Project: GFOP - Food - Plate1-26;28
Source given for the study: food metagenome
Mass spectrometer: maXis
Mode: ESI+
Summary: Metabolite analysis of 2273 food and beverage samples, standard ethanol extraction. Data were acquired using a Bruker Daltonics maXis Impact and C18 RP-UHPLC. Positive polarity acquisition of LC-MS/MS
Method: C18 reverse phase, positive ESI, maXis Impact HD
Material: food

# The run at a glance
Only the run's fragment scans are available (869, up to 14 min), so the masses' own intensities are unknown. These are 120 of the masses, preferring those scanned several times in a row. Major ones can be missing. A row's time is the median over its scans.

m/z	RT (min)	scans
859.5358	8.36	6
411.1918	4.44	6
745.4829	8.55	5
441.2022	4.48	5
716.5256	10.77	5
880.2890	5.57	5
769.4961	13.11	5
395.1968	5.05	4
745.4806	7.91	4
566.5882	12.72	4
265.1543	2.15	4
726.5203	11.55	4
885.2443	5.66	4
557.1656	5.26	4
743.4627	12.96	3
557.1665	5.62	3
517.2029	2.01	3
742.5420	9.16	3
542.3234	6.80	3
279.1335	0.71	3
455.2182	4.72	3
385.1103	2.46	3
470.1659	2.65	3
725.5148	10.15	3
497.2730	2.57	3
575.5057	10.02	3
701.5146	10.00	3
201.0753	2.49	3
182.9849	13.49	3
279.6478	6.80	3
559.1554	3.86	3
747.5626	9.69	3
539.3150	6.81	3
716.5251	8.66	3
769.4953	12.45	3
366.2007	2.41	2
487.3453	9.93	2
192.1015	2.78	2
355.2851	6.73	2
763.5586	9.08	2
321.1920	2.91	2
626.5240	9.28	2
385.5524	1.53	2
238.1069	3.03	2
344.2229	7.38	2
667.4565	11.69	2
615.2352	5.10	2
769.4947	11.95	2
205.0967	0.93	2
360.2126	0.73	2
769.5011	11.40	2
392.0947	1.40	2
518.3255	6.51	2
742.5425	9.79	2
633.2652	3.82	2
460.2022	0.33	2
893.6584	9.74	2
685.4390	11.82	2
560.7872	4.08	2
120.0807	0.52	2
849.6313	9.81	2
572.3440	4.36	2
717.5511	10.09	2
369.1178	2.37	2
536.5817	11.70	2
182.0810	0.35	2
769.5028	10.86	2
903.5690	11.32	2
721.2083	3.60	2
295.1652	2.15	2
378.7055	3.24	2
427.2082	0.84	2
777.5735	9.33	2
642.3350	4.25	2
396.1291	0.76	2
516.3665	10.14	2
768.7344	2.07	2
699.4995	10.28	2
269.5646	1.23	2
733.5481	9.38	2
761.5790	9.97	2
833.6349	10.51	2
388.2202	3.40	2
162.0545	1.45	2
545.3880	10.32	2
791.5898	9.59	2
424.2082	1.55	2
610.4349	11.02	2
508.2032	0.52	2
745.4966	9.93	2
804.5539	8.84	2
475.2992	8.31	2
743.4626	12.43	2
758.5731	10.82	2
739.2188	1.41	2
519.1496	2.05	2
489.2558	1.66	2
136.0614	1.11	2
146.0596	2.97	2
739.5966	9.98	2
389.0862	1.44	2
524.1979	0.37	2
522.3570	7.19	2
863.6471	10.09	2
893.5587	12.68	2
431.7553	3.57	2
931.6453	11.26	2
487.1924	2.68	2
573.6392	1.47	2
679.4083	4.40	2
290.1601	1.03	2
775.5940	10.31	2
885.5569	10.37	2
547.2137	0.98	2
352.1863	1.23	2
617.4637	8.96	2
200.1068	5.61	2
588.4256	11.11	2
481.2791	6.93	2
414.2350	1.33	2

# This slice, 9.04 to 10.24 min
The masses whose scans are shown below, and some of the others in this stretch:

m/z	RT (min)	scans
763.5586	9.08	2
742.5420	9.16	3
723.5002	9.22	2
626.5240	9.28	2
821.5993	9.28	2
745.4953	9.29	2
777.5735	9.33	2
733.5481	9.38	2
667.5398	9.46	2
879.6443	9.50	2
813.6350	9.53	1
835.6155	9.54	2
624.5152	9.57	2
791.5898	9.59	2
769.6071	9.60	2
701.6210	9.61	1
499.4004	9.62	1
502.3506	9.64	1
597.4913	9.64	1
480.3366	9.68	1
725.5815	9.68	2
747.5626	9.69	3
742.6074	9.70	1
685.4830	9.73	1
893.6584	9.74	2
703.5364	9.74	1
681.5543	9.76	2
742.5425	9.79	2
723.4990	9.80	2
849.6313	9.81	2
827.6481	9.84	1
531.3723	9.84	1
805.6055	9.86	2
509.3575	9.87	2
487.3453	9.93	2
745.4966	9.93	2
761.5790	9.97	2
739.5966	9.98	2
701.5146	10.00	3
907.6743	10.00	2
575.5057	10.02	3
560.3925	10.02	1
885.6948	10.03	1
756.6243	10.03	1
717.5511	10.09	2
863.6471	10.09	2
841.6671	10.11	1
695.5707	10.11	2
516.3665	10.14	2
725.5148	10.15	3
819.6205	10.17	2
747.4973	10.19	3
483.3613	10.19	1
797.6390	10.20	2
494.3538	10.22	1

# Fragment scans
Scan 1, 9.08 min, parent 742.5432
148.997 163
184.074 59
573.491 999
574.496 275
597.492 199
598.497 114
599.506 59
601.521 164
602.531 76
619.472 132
The ion is C41H77NO8P+. Likely class: Glycerophospholipids.
Peaks: 184.074 C5H15NO4P+; 598.497 C35H69NO4P+; 599.506 C39H67O4+; 601.521 C39H69O4+

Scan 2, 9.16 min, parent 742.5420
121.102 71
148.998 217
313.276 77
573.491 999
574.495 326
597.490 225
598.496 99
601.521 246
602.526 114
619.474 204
The ion is C41H77NO8P+. Likely class: Glycerophospholipids.
Peaks: 121.102 C9H13+; 597.490 C39H65O4+; 601.521 C39H69O4+; 619.474 C37H66NO4P+•

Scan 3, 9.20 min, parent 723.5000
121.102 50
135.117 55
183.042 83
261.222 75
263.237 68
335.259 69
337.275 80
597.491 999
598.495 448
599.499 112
Ion C41H72O8P+, likely [M+H]+ of C41H71O8P; structure open.
Ranked candidates for C41H71O8P [M+H]+: CCC=CCC=CCC=CCCCCCCCC(=O)OC(COC(=O)CCCCCCCC=CCC=CCCCCC)COP(=O)(O)OCC: 0.47; something else: 0.53
Peaks: 121.102 C9H13+; 135.117 C10H15+; 183.042 C5H12O5P+; 261.222 C18H29O+; 263.237 C18H31O+; 335.259 C21H35O3+; 337.275 C21H37O3+; 597.491 C39H65O4+

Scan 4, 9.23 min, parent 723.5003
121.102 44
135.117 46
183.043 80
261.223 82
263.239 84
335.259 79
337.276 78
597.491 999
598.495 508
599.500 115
Ion C41H72O8P+, likely [M+H]+ of C41H71O8P; structure open.
Ranked candidates for C41H71O8P [M+H]+: CCC=CCC=CCC=CCCCCCCCC(=O)OC(COC(=O)CCCCCCCC=CCC=CCCCCC)COP(=O)(O)OCC: 0.47; something else: 0.53
Peaks: 121.102 C9H13+; 135.117 C10H15+; 335.259 C21H35O3+; 337.276 C21H37O3+; 597.491 C39H65O4+; 598.495 C39H66O4+•

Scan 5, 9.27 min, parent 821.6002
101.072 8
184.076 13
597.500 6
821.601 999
A weak lead: PS 37:1, C43H82NO10P, [M+NH4]+.
Peaks: 101.072 C4H9N2O+; 184.076 C12H10NO+; 821.601 C43H86N2O10P+ (precursor)

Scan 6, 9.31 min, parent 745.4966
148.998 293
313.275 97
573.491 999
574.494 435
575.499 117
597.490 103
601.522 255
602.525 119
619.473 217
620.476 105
Ion formula probably C38H75NaO10P+.
Peaks: 148.998 C2H7NaO4P+; 313.275 C19H37O3+; 573.491 C37H65O4+; 619.473 C34H68O7P+

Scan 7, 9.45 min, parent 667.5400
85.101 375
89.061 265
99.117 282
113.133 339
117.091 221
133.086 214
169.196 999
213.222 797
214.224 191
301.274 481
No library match. No formula scored well. Low-mass fragments fit 169.196 C12H25+, 117.091 C6H13O2+, 113.133 C8H17+, 99.117 C7H15+, 85.101 C6H13+.

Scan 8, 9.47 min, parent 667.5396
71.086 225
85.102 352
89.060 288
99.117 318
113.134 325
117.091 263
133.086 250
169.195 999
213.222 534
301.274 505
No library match. No formula scored well. Low-mass fragments fit 169.195 C12H25+, 117.091 C6H13O2+, 99.117 C7H15+, 89.060 C4H9O2+, 71.086 C5H11+. Possible markers: 89.060 (polyethylene glycol unit).

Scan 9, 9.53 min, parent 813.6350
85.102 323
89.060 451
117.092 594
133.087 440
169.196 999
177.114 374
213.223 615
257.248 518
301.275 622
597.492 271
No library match. No formula scored well. Low-mass fragments fit 169.196 C12H25+, 133.087 C6H13O3+, 117.092 C6H13O2+, 89.060 C4H9O2+, 85.102 C6H13+. Possible markers: 133.087 (polyethylene glycol unit), 89.060 (polyethylene glycol unit).

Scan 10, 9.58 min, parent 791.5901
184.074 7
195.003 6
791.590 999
Ion formula probably C42H84N2O9P+. Another ion of the same compound would help confirm this.
Peaks: 184.074 C5H15NO4P+; 791.590 C42H84N2O9P+ (precursor)

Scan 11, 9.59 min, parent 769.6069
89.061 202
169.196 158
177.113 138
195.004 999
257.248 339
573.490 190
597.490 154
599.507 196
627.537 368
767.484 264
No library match. No formula scored well. Low-mass fragments fit 169.196 C12H25+.

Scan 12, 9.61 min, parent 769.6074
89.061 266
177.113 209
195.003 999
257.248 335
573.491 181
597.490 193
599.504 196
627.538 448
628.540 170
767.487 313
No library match. No formula scored well. Low-mass fragments fit 89.061 C4H9O2+. Possible markers: 89.061 (polyethylene glycol unit).

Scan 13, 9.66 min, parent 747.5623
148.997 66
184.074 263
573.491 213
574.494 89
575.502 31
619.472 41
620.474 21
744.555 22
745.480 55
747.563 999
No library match. Tentative formulas, best first: C40H80N2O8P+, score 0.13.

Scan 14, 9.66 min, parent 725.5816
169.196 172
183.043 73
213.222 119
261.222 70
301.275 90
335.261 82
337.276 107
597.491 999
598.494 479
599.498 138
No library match. No formula scored well. Low-mass fragments fit 169.196 C12H25+.

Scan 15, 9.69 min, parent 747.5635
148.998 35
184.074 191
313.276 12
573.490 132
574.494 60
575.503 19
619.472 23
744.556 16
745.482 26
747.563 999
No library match. Tentative formulas, best first: C40H80N2O8P+, score 0.09.

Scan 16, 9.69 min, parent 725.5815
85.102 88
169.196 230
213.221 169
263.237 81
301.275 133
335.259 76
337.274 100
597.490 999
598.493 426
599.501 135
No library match. No formula scored well. Low-mass fragments fit 169.196 C12H25+, 85.102 C6H13+.

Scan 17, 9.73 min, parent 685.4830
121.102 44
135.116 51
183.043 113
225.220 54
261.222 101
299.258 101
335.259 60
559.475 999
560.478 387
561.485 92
Ion C38H70O8P+, likely [M+H]+ of C38H69O8P; structure open. Likely class: Glycerophospholipids.
Ranked candidates for C38H69O8P [M+H]+: CCC=CCC=CCC=CCCCCCCCC(=O)OC(COC(=O)CCCCCCCCCCCCCC)COP(=O)(O)OCC: 0.52; something else: 0.48
Peaks: 121.102 C9H13+; 135.116 C10H15+; 225.220 C15H29O+; 261.222 C18H29O+; 299.258 C18H35O3+; 335.259 C21H35O3+; 559.475 C36H63O4+

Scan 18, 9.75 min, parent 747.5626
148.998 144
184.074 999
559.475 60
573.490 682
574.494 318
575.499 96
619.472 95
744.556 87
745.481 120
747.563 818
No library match. Tentative formulas, best first: C40H80N2O8P+, score 0.13.

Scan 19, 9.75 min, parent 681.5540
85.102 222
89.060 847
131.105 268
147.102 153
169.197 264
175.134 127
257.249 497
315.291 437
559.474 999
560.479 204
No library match. No formula scored well. Low-mass fragments fit 147.102 C7H15O3+, 89.060 C4H9O2+, 85.102 C6H13+. Possible markers: 89.060 (polyethylene glycol unit).

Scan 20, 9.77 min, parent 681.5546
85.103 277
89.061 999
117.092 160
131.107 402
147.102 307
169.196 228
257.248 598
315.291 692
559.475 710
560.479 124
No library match. No formula scored well. Low-mass fragments fit 169.196 C12H25+.

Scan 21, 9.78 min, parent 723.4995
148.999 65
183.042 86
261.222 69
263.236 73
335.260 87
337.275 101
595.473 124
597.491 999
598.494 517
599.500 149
Ion C41H72O8P+, likely [M+H]+ of C41H71O8P; structure open.
Ranked candidates for C41H71O8P [M+H]+: CCC=CCC=CCC=CCCCCCCCC(=O)OC(COC(=O)CCCCCCCC=CCC=CCCCCC)COP(=O)(O)OCC: 0.47; something else: 0.53
Peaks: 148.999 C4H6O4P+; 183.042 C5H12O5P+; 261.222 C18H29O+; 263.236 C18H31O+; 337.275 C21H37O3+; 597.491 C39H65O4+; 598.494 C39H66O4+•

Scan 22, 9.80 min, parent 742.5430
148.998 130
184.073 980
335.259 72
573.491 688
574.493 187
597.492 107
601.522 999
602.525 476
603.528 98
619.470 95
The ion is C41H77NO8P+. Likely class: Glycerophospholipids.
Peaks: 184.073 C5H15NO4P+; 335.259 C21H35O3+; 601.522 C39H69O4+; 619.470 C34H68O7P+

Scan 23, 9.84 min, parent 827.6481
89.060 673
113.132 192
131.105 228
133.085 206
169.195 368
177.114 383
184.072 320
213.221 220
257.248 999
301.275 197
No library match. No formula scored well. Low-mass fragments fit 169.195 C12H25+, 113.132 C8H17+, 89.060 C4H9O2+. Possible markers: 89.060 (polyethylene glycol unit).

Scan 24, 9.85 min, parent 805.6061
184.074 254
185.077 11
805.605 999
Ion formula probably C43H86N2O9P+.
Peaks: 184.074 C5H15NO4P+; 805.605 C43H86N2O9P+ (precursor)

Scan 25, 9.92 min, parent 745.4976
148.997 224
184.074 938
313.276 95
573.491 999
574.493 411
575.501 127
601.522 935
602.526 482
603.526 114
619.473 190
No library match. No formula scored well.

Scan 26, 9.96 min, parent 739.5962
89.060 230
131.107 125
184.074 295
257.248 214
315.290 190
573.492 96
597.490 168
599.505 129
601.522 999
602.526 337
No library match. No formula scored well. Low-mass fragments fit 131.107 C7H15O2+, 89.060 C4H9O2+. Possible markers: 89.060 (polyethylene glycol unit).

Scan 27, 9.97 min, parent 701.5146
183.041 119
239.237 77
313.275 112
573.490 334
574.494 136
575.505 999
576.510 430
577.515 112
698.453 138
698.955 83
[M+H]+ of C39H73O8P; a weak lead is 1-palmitoyl-2-linoleoyl-glycero-3-phosphoethanol, CCCCCC=CCC=CCCCCCCCC(=O)OC(COC(=O)CCCCCCCCCCCCCCC)COP(=O)(O)OCC or something close to it. Likely class: Glycerophospholipids.
Peaks: 183.041 C5H12O5P+; 239.237 C16H31O+; 313.275 C19H37O3+; 573.490 C37H65O4+; 575.505 C37H67O4+

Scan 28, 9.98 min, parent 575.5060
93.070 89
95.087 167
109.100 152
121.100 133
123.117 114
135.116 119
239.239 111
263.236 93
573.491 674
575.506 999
Ion formula probably C37H67O4+. This scan alone may not settle the call.
Peaks: 93.070 C7H9+; 95.087 C7H11+; 109.100 C8H13+; 121.100 C9H13+; 123.117 C9H15+; 135.116 C10H15+; 263.236 C18H31O+; 575.506 C37H67O4+ (precursor)

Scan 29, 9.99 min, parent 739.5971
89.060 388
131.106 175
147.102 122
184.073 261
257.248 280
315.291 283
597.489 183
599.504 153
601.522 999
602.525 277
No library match. No formula scored well. Low-mass fragments fit 147.102 C7H15O3+, 89.060 C4H9O2+. Possible markers: 89.060 (polyethylene glycol unit).

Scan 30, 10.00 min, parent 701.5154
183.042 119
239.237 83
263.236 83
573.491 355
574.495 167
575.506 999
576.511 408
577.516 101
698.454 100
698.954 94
[M+H]+ of C39H73O8P; a weak lead is 1-palmitoyl-2-linoleoyl-glycero-3-phosphoethanol, CCCCCC=CCC=CCCCCCCCC(=O)OC(COC(=O)CCCCCCCCCCCCCCC)COP(=O)(O)OCC or something close to it. Likely class: Glycerophospholipids.
Peaks: 183.042 C5H12O5P+; 239.237 C16H31O+; 263.236 C18H31O+; 573.491 C37H65O4+; 575.506 C37H67O4+

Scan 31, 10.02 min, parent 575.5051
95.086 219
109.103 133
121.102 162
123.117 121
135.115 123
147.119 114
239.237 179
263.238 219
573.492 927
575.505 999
Ion formula probably C37H67O4+.

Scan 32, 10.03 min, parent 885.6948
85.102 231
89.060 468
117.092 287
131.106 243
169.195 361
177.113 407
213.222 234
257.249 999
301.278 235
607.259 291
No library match. No formula scored well. Low-mass fragments fit 169.195 C12H25+, 117.092 C6H13O2+, 89.060 C4H9O2+. Possible markers: 89.060 (polyethylene glycol unit).

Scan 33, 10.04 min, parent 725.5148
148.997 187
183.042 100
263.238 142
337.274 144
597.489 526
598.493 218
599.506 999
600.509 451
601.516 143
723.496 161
Ion C41H74O8P+, likely [M+H]+ of C41H73O8P; structure open.
Peaks: 183.042 C5H12O5P+; 263.238 C18H31O+; 337.274 C21H37O3+; 597.489 C39H65O4+; 599.506 C39H67O4+; 601.516 C39H69O4+

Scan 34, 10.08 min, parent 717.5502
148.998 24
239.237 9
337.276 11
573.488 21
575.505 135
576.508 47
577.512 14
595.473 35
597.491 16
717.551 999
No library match. Tentative formulas, best first: C39H78N2O7P+, score 0.12.

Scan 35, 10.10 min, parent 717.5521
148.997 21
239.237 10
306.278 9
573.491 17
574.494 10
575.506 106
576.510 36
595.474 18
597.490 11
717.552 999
Ion formula probably C39H78N2O7P+. Another ion of the same compound would help confirm this.
Peaks: 239.237 C16H31O+; 306.278 C20H36NO+; 574.494 C33H69NO4P+; 595.474 C35H66NO4P+•; 717.552 C39H78N2O7P+ (precursor)

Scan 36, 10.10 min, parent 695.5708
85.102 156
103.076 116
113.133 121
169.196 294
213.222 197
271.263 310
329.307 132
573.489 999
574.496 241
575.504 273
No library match. No formula scored well. Low-mass fragments fit 169.196 C12H25+, 113.133 C8H17+, 103.076 C5H11O2+, 85.102 C6H13+.

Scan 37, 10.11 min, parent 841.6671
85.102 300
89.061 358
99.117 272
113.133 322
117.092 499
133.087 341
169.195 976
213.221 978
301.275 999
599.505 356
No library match. No formula scored well. Low-mass fragments fit 169.195 C12H25+, 133.087 C6H13O3+, 117.092 C6H13O2+, 113.133 C8H17+, 99.117 C7H15+, 89.061 C4H9O2+. Possible markers: 133.087 (polyethylene glycol unit), 89.061 (polyethylene glycol unit).

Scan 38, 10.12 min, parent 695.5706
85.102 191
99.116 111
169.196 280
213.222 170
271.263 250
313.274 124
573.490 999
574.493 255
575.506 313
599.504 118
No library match. No formula scored well. Low-mass fragments fit 169.196 C12H25+, 99.116 C7H15+.

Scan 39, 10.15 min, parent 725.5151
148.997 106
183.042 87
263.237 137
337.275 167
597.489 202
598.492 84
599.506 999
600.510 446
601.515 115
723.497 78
Ion C41H74O8P+, likely [M+H]+ of C41H73O8P; structure open.
Peaks: 183.042 C5H12O5P+; 263.237 C18H31O+; 337.275 C21H37O3+; 599.506 C39H67O4+

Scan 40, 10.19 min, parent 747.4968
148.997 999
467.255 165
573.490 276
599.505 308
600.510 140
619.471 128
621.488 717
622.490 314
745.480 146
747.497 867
[M+Na]+ of C41H73O8P; a weak lead is CCCCCC=CCC=CCCCCCCCC(=O)OCC(COP(=O)(O)OCC)OC(=O)CCCCCCCC=CCC=CCCCCC or something close to it. Likely class: Glycerophospholipids.
Peaks: 148.997 C2H7NaO4P+; 573.490 C37H65O4+; 599.505 C39H67O4+; 747.497 C41H73NaO8P+ (precursor)

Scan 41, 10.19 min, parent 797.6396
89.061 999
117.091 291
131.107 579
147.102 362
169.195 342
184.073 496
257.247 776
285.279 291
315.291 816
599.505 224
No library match. No formula scored well. Low-mass fragments fit 169.195 C12H25+, 131.107 C7H15O2+, 117.091 C6H13O2+, 89.061 C4H9O2+. Possible markers: 89.061 (polyethylene glycol unit).

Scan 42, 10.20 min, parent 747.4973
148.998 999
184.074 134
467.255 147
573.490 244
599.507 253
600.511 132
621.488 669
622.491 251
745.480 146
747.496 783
[M+Na]+ of C41H73O8P; a weak lead is CCCCCC=CCC=CCCCCCCCC(=O)OCC(COP(=O)(O)OCC)OC(=O)CCCCCCCC=CCC=CCCCCC or something close to it. Likely class: Glycerophospholipids.
Peaks: 148.998 C2H7NaO4P+; 573.490 C37H65O4+; 599.507 C39H67O4+; 747.496 C41H73NaO8P+ (precursor)

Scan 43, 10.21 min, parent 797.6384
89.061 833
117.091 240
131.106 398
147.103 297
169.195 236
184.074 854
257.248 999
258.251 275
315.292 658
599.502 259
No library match. No formula scored well. Low-mass fragments fit 169.195 C12H25+, 117.091 C6H13O2+, 89.061 C4H9O2+. Possible markers: 89.061 (polyethylene glycol unit).

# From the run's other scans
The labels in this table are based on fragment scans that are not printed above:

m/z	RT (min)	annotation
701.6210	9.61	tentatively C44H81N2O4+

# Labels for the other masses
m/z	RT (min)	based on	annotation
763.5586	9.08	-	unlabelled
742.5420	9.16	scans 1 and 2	C41H77NO8P+
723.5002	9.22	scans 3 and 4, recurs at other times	probably C41H71O8P [M+H]+ (perhaps background, or a peak's tail)
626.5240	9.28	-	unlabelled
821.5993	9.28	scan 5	tentatively PS 37:1, C43H82NO10P [M+NH4]+
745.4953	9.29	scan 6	tentatively C38H75NaO10P+
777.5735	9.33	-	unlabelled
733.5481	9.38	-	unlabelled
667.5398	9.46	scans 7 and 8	unlabelled
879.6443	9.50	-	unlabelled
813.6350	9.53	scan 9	unlabelled
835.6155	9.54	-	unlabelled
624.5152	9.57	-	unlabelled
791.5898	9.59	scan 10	tentatively C42H84N2O9P+
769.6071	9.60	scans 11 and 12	unlabelled
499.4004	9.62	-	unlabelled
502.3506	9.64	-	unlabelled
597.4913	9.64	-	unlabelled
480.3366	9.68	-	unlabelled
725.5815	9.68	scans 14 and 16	unlabelled
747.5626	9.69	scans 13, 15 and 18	unlabelled
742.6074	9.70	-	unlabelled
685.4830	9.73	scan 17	probably C38H69O8P [M+H]+
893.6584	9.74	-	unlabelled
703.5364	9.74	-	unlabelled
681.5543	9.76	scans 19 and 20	unlabelled
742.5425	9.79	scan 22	C41H77NO8P+
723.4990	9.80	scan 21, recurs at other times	probably C41H71O8P [M+H]+ (perhaps background, or a peak's tail)
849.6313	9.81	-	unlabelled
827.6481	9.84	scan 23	unlabelled
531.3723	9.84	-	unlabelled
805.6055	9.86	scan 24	tentatively C43H86N2O9P+
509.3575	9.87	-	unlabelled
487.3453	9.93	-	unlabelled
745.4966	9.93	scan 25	unlabelled
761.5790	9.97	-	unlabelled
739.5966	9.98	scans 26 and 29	unlabelled
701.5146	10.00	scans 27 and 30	tentatively 1-palmitoyl-2-linoleoyl-glycero-3-phosphoethanol or an isomer, C39H73O8P [M+H]+
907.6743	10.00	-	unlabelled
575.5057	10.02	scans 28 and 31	tentatively C37H67O4+
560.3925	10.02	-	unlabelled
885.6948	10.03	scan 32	unlabelled
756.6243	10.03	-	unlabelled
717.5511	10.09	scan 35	tentatively C39H78N2O7P+
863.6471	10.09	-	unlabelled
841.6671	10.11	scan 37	unlabelled
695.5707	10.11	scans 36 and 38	unlabelled
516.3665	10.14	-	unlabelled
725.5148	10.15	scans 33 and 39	probably C41H73O8P [M+H]+
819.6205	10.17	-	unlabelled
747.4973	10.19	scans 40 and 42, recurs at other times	tentatively CCCCCC=CCC=CCCCCCCCC(=O)OCC(COP(=O)(O)OCC)OC(=O)CCCCCCCC=CCC=CCCCCC or an isomer, C41H73O8P [M+Na]+ (perhaps background, or a peak's tail)
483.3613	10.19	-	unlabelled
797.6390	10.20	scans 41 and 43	unlabelled
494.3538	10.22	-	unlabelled